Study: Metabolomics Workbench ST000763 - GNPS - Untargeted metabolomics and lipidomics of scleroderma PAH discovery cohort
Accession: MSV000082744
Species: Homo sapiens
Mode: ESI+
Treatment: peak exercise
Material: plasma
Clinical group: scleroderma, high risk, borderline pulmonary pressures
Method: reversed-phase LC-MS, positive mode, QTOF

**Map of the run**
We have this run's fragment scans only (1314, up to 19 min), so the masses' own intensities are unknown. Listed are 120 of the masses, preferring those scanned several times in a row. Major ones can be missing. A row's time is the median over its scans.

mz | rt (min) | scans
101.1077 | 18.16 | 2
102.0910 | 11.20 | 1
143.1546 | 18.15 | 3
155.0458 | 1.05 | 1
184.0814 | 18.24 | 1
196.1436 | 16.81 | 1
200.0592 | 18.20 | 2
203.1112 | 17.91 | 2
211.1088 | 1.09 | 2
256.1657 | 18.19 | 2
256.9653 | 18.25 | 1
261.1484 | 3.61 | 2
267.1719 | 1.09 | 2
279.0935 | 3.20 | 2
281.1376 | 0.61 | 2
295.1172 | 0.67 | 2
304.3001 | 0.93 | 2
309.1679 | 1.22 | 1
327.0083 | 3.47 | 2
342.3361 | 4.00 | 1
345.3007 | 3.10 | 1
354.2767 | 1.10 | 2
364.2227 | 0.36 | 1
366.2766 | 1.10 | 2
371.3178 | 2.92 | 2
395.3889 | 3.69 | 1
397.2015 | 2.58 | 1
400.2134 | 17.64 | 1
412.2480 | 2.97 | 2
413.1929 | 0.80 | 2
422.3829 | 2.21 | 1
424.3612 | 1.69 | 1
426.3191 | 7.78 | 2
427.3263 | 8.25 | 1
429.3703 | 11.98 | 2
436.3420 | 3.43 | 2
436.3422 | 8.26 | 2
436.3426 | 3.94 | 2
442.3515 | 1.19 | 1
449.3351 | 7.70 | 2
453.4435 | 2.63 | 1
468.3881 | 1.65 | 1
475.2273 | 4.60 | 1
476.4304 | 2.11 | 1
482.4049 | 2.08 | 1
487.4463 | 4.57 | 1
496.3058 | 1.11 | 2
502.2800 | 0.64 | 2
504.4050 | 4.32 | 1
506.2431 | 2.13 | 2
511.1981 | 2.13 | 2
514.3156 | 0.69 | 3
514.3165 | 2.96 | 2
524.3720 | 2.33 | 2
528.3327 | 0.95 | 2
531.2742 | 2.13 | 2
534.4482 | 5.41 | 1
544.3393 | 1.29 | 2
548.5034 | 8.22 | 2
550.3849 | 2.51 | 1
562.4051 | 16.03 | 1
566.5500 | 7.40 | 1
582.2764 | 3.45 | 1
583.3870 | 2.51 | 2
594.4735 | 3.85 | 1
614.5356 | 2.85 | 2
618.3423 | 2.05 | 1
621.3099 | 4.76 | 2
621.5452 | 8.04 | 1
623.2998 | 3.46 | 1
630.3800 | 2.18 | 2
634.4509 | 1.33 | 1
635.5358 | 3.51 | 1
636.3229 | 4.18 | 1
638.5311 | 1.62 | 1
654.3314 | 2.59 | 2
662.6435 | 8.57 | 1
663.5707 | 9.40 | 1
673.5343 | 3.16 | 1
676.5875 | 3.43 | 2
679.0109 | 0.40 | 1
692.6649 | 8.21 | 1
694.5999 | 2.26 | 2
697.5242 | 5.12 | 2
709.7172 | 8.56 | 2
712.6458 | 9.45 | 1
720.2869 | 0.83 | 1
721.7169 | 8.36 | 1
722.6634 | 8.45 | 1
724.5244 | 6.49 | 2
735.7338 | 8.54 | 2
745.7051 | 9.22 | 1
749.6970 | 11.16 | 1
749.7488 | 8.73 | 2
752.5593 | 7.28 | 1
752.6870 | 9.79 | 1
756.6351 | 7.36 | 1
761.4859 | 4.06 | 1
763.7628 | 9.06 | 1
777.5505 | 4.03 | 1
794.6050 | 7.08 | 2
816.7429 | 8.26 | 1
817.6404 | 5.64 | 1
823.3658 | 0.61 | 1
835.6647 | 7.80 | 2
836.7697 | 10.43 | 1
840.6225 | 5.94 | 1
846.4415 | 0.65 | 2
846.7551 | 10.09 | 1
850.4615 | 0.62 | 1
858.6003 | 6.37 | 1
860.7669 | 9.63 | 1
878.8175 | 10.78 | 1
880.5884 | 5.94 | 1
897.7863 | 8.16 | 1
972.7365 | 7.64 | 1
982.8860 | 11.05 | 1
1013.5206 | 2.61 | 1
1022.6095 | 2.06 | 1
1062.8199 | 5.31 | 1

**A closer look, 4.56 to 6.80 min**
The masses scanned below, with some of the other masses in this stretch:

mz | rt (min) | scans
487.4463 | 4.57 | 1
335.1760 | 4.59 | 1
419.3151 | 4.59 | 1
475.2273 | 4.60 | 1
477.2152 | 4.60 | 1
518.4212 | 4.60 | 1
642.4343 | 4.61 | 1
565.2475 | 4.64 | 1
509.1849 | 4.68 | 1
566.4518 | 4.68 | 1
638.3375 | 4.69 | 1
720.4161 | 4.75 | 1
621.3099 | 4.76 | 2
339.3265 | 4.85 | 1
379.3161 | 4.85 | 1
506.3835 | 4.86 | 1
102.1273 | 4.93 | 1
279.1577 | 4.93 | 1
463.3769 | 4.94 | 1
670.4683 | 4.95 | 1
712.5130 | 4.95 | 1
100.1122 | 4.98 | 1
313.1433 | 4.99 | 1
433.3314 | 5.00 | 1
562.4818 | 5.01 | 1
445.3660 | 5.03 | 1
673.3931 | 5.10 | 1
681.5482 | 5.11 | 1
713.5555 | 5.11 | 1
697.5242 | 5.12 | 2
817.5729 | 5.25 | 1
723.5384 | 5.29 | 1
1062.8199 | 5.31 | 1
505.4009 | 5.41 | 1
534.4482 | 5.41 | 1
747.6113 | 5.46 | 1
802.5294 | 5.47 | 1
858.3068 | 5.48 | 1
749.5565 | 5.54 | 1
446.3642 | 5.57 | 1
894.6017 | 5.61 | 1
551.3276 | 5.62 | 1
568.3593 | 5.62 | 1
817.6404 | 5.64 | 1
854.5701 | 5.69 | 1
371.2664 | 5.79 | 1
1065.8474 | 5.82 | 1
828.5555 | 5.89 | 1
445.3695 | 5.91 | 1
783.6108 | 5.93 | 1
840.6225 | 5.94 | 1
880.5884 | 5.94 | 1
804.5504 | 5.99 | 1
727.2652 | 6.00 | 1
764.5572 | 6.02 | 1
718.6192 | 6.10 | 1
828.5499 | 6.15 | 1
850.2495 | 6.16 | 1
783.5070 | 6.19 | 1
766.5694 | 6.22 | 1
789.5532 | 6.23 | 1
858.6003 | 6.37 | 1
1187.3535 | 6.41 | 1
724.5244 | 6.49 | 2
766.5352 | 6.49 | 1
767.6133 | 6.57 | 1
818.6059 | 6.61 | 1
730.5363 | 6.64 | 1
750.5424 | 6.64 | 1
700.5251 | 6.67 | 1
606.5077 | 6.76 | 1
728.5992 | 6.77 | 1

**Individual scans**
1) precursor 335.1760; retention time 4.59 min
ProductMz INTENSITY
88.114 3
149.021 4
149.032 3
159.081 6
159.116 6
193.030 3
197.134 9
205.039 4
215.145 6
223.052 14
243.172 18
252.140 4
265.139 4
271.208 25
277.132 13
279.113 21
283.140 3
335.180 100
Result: Tentative composition C19H28O3P+. Possibly formed in the source.

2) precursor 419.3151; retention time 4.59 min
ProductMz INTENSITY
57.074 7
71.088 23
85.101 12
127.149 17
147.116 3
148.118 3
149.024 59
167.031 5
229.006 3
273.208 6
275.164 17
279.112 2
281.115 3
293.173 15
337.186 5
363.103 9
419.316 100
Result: Likely formula C26H42O4 ([M+H]+, ion C26H43O4+). Confidence 0.84. Class: Benzene and substituted derivatives. This scan alone may not settle the call.
Peak formulas, by exact mass:
85.101: C6H13+
127.149: C9H19+
147.116: C11H15+
149.024: C8H5O3+
275.164: C17H23O3+
419.316: C26H43O4+ (precursor)
Ranked candidates for C26H42O4 [M+H]+:
25% Diisononyl phthalate, CC(C)CCCCCCOC(=O)c1ccccc1C(=O)OCCCCCCC(C)C
6% Bis(3,5,5-trimethylhexyl) phthalate, CC(CCOC(=O)c1ccccc1C(=O)OCCC(C)CC(C)(C)C)CC(C)(C)C
4% bis(4,6-dimethylheptyl) benzene-1,2-dicarboxylate, CC(C)CC(C)CCCOC(=O)c1ccccc1C(=O)OCCCC(C)CC(C)C
3% bis(4,5-dimethylheptyl) benzene-1,2-dicarboxylate, CCC(C)C(C)CCCOC(=O)c1ccccc1C(=O)OCCCC(C)C(C)CC
62% something else

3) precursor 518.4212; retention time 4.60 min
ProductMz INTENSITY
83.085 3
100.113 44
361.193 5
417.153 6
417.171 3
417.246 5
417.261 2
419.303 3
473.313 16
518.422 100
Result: By mass alone: 100.113 C6H14N+, 83.085 C6H11+.

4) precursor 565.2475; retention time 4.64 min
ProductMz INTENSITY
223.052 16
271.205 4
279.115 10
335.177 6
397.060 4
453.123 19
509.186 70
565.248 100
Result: Tentative composition C29H43O7P2+. Confidence 0.58.
Peak formulas, by exact mass:
223.052: C11H12O3P+
271.205: C19H27O+
279.115: C15H20O3P+
335.177: C19H28O3P+
397.060: C17H19O7P2+
453.123: C21H27O7P2+
509.186: C25H35O7P2+ (loss of C4H8)
565.248: C29H43O7P2+ (precursor)

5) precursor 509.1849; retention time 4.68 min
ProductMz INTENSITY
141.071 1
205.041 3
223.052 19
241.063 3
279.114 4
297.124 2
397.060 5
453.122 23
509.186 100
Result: Likely metal adduct ion. Confidence 0.66.

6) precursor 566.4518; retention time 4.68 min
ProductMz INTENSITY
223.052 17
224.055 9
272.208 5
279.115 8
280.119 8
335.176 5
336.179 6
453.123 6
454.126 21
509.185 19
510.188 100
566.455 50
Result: Tentative composition C30H65NO6P+.

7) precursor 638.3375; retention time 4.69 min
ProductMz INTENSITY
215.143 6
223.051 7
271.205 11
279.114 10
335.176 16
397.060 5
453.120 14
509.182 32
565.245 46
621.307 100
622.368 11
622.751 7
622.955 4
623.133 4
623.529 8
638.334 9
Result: Tentative composition C33H54NO7P2+. Confidence 0.59.
Peak formulas, by exact mass:
215.143: C15H19O+
271.205: C19H27O+
397.060: C17H19O7P2+
453.120: C21H27O7P2+
565.245: C29H43O7P2+ (loss of C4H11N)
621.307: C33H51O7P2+ (loss of NH3)
638.334: C33H54NO7P2+ (precursor)
Ranked candidates for C33H50O7P2 [M+NH4]+:
39% CC(C)(C)c1ccc(OP2OCC3(CO2)COP(=O)(Oc2ccc(C(C)(C)C)cc2C(C)(C)C)OC3)c(C(C)(C)C)c1
61% something else

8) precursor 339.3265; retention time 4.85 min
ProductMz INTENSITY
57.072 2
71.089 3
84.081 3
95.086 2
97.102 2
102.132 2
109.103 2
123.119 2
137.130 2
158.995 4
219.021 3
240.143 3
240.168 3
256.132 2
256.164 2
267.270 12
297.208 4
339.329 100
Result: By mass alone: 97.102 C7H13+, 95.086 C7H11+, 84.081 C5H10N+.

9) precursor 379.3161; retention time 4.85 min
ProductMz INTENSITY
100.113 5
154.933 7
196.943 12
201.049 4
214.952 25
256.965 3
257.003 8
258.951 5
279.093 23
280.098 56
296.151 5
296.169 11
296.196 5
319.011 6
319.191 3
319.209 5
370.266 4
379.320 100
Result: Tentative composition C22H44NaO3+. This ion alone may not settle the call.

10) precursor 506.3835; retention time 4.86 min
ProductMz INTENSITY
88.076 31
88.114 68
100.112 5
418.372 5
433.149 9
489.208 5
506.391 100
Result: By mass alone: 100.112 C6H14N+, 88.076 C4H10NO+.

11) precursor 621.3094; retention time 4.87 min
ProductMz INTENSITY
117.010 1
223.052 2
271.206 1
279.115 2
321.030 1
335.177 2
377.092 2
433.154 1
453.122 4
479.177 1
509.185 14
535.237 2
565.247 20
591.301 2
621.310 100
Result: Likely formula C33H50O7P2 ([M+H]+, ion C33H51O7P2+). Confidence 0.88.
Peak formulas, by exact mass:
223.052: C11H12O3P+
271.206: C19H27O+
279.115: C15H20O3P+
377.092: C15H23O7P2+
433.154: C19H31O7P2+
453.122: C21H27O7P2+
479.177: C24H33O6P2+
509.185: C25H35O7P2+
535.237: C28H41O6P2+ (loss of C5H10O)
565.247: C29H43O7P2+ (loss of C4H8)
591.301: C32H49O6P2+ (loss of CH2O)
621.310: C33H51O7P2+ (precursor)

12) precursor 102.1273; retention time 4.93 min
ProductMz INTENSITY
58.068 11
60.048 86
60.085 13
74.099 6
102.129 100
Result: Tentative composition C6H16N+. Some main peaks are unassigned, so the spectrum may be mixed.

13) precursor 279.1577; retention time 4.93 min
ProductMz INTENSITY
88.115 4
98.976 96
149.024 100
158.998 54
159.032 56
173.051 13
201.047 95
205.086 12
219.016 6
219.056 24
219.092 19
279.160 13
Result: Probably not a sample metabolite as such: calcium adduct ion, CaC10H27N2O4+. Confidence 0.73.

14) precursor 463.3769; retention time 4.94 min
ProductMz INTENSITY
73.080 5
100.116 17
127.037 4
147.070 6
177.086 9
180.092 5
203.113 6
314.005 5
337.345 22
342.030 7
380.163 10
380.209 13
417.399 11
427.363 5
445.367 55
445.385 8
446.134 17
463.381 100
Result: Ion formula C29H51O4+; adduct and structure open. This scan alone may not settle the call.

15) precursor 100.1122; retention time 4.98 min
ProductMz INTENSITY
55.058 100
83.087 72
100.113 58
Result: Ion formula C6H14N+; adduct and structure open.

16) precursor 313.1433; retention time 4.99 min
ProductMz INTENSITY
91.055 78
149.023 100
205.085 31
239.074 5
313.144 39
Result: [M+H]+ of C19H20O4; probably Benzyl butyl phthalate, CCCCOC(=O)c1ccccc1C(=O)OCc1ccccc1 or a near isomer. Confidence 0.81. Class: Benzene and substituted derivatives.
Peak formulas, by exact mass:
91.055: C7H7+
149.023: C8H5O3+
205.085: C12H13O3+
313.144: C19H21O4+ (precursor)
Ranked candidates for C19H20O4 [M+H]+:
45% Benzyl butyl phthalate, CCCCOC(=O)c1ccccc1C(=O)OCc1ccccc1
55% something else

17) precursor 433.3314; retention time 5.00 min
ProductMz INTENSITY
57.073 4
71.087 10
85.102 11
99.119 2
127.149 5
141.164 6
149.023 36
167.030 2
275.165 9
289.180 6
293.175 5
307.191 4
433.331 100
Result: Ion formula C27H45O4+; adduct and structure open. Confidence 1.00. Class: Benzene and substituted derivatives.
Peak formulas, by exact mass:
85.102: C6H13+
127.149: C9H19+
141.164: C10H21+
149.023: C8H5O3+
275.165: C17H23O3+
289.180: C18H25O3+
293.175: C17H25O4+
307.191: C18H27O4+
433.331: C27H45O4+ (precursor)

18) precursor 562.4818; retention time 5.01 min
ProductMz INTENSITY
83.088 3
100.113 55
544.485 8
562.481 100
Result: By mass alone: 100.113 C6H14N+. Ranked ion formulas (unconfirmed): C35H64NO4+ 0.30.

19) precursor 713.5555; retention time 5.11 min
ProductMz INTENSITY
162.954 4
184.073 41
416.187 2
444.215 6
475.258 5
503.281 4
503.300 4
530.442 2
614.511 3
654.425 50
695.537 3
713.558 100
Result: Formula only (level 4): ion C40H78N2O6P+; adduct uncertain.
Peak formulas, by exact mass:
162.954: C2N2O5P+
184.073: C5H15NO4P+
713.558: C40H78N2O6P+ (precursor)

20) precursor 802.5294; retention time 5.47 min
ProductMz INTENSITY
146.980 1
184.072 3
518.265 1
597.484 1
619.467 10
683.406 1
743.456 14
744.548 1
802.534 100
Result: Tentative composition C44H78NNaO8P+. Confidence 0.87.
Peak formulas, by exact mass:
518.265: C26H42NNaO6P+
802.534: C44H78NNaO8P+ (precursor)

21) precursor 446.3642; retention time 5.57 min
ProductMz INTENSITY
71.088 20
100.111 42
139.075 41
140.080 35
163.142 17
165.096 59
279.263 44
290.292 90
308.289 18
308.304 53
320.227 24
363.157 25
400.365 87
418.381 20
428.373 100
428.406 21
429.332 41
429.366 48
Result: Not annotated.

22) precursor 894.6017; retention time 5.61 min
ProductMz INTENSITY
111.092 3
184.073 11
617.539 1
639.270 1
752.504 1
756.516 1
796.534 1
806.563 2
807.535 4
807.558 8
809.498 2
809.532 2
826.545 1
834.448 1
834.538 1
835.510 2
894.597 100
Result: Precursor ion composition C53H85NO8P+; no structure assigned.
Peak formulas, by exact mass:
184.073: C5H15NO4P+
752.504: C45H71NO6P+
796.534: C47H75NO7P+ (loss of C6H10O)
807.535: C49H76O7P+ (loss of C4H9NO)
809.498: C47H72NO8P+•
809.532: C52H74O5P+
894.597: C53H85NO8P+ (precursor)

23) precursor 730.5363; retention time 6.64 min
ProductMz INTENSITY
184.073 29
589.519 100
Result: Ion formula C40H77NO8P+; adduct and structure open. Confidence 1.00.
Peak formulas, by exact mass:
184.073: C5H15NO4P+
589.519: C38H69O4+

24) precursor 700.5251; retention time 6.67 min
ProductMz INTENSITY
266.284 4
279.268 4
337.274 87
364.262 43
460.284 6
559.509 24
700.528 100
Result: Tentatively the lipid PE O-34:3 (C39H74NO7P, [M+H]+). Confidence 0.58.
Peak formulas, by exact mass:
266.284: C18H36N+
279.268: C19H35O+
337.274: C21H37O3+
460.284: C23H43NO6P+
559.509: C37H67O3+
700.528: C39H75NO7P+ (precursor)

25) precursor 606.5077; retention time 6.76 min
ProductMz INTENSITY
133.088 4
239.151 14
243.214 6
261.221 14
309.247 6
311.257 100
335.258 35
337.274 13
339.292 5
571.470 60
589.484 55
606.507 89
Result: Level 3: DG 16:1_18:3 | C37H64O5 | [M+NH4]+. Chain lengths come from the fragments; sn-positions and double-bond positions are open.
Peak formulas, by exact mass:
239.151: C13H21NO3+•
261.221: C18H29O+
311.257: C19H35O3+
335.258: C21H35O3+
337.274: C21H37O3+
571.470: C37H63O4+ (loss of H2O + NH3)
589.484: C37H65O5+ (loss of NH3)
606.507: C37H68NO5+ (precursor)

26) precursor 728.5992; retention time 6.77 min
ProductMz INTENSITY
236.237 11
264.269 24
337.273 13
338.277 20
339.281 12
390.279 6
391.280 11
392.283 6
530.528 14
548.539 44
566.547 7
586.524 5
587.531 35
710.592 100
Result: Likely formula C42H81NO8 ([M+H]+, ion C42H82NO8+). Confidence 0.88. Class: Sphingolipids.
Peak formulas, by exact mass:
236.237: C16H30N+
264.269: C18H34N+
337.273: C21H37O3+
390.279: C27H36NO+
530.528: C36H68NO+
548.539: C36H70NO2+
710.592: C42H80NO7+ (loss of H2O)

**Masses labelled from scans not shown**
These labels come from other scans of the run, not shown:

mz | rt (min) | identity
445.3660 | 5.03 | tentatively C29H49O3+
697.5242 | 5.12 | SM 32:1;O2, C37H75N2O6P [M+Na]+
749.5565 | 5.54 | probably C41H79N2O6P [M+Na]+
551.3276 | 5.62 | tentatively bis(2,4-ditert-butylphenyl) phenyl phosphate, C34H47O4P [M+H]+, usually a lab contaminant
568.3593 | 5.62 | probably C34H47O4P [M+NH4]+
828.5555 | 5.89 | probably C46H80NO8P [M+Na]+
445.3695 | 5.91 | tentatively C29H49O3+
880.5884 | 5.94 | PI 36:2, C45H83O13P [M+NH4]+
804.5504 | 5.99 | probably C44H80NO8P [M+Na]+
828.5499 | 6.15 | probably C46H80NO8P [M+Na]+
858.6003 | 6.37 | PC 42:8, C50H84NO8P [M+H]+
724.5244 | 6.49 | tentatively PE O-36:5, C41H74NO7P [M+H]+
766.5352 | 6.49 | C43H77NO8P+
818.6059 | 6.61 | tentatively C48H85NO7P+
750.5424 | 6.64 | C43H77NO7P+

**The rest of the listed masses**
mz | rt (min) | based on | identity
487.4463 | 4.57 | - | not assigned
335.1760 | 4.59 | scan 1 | tentatively C19H28O3P+
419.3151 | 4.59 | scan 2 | probably C26H42O4 [M+H]+
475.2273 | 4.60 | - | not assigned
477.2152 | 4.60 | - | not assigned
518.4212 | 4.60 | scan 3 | not assigned
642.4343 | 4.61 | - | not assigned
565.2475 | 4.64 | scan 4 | tentatively C29H43O7P2+
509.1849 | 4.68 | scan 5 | probably a metal adduct ion
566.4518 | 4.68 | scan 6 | tentatively C30H65NO6P+
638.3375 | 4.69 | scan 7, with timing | probably [M+NH4]+ of the molecule that gives 621.3099 (C33H50O7P2)
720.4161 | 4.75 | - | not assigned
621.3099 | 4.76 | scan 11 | probably C33H50O7P2 [M+H]+
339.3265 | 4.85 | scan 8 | not assigned
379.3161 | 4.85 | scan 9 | tentatively C22H44NaO3+
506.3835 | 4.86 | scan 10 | not assigned
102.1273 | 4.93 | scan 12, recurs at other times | tentatively C6H16N+ (the spectrum may be mixed) (perhaps background, or a peak's tail)
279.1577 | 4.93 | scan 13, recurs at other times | probably a calcium adduct ion (perhaps background, or a peak's tail)
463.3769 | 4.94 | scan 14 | probably C29H51O4+
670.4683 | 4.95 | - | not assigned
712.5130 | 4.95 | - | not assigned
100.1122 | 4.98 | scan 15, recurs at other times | probably C6H14N+ (perhaps background, or a peak's tail)
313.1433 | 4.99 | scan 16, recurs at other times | likely Benzyl butyl phthalate or an isomer, C19H20O4 [M+H]+, usually a lab contaminant (perhaps background, or a peak's tail)
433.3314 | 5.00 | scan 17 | C27H45O4+
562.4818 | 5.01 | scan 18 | not assigned
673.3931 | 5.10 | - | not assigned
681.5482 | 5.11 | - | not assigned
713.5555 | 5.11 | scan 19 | C40H78N2O6P+
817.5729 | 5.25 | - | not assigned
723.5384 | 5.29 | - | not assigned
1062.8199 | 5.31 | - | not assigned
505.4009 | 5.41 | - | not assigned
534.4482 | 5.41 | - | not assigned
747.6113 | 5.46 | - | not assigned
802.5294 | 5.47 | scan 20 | tentatively C44H78NNaO8P+
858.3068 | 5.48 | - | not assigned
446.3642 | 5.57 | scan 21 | not assigned
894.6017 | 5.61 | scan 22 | C53H85NO8P+
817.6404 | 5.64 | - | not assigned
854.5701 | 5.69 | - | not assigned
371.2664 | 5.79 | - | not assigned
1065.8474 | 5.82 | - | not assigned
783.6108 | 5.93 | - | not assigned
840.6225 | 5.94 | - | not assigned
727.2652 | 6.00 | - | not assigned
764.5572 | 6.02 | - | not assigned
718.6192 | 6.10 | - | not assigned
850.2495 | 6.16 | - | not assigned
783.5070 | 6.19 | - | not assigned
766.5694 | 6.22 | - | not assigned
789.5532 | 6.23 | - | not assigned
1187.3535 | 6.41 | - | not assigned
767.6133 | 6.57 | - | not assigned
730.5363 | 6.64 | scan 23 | C40H77NO8P+
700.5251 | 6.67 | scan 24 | tentatively PE O-34:3, C39H74NO7P [M+H]+
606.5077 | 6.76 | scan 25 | DG 16:1_18:3, C37H64O5 [M+NH4]+
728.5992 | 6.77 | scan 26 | probably C42H81NO8 [M+H]+

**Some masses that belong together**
- At 4.76 min, 2 masses probably come from one molecule, C33H50O7P2: 621.3099 [M+H]+ and 638.3375 [M+NH4]+.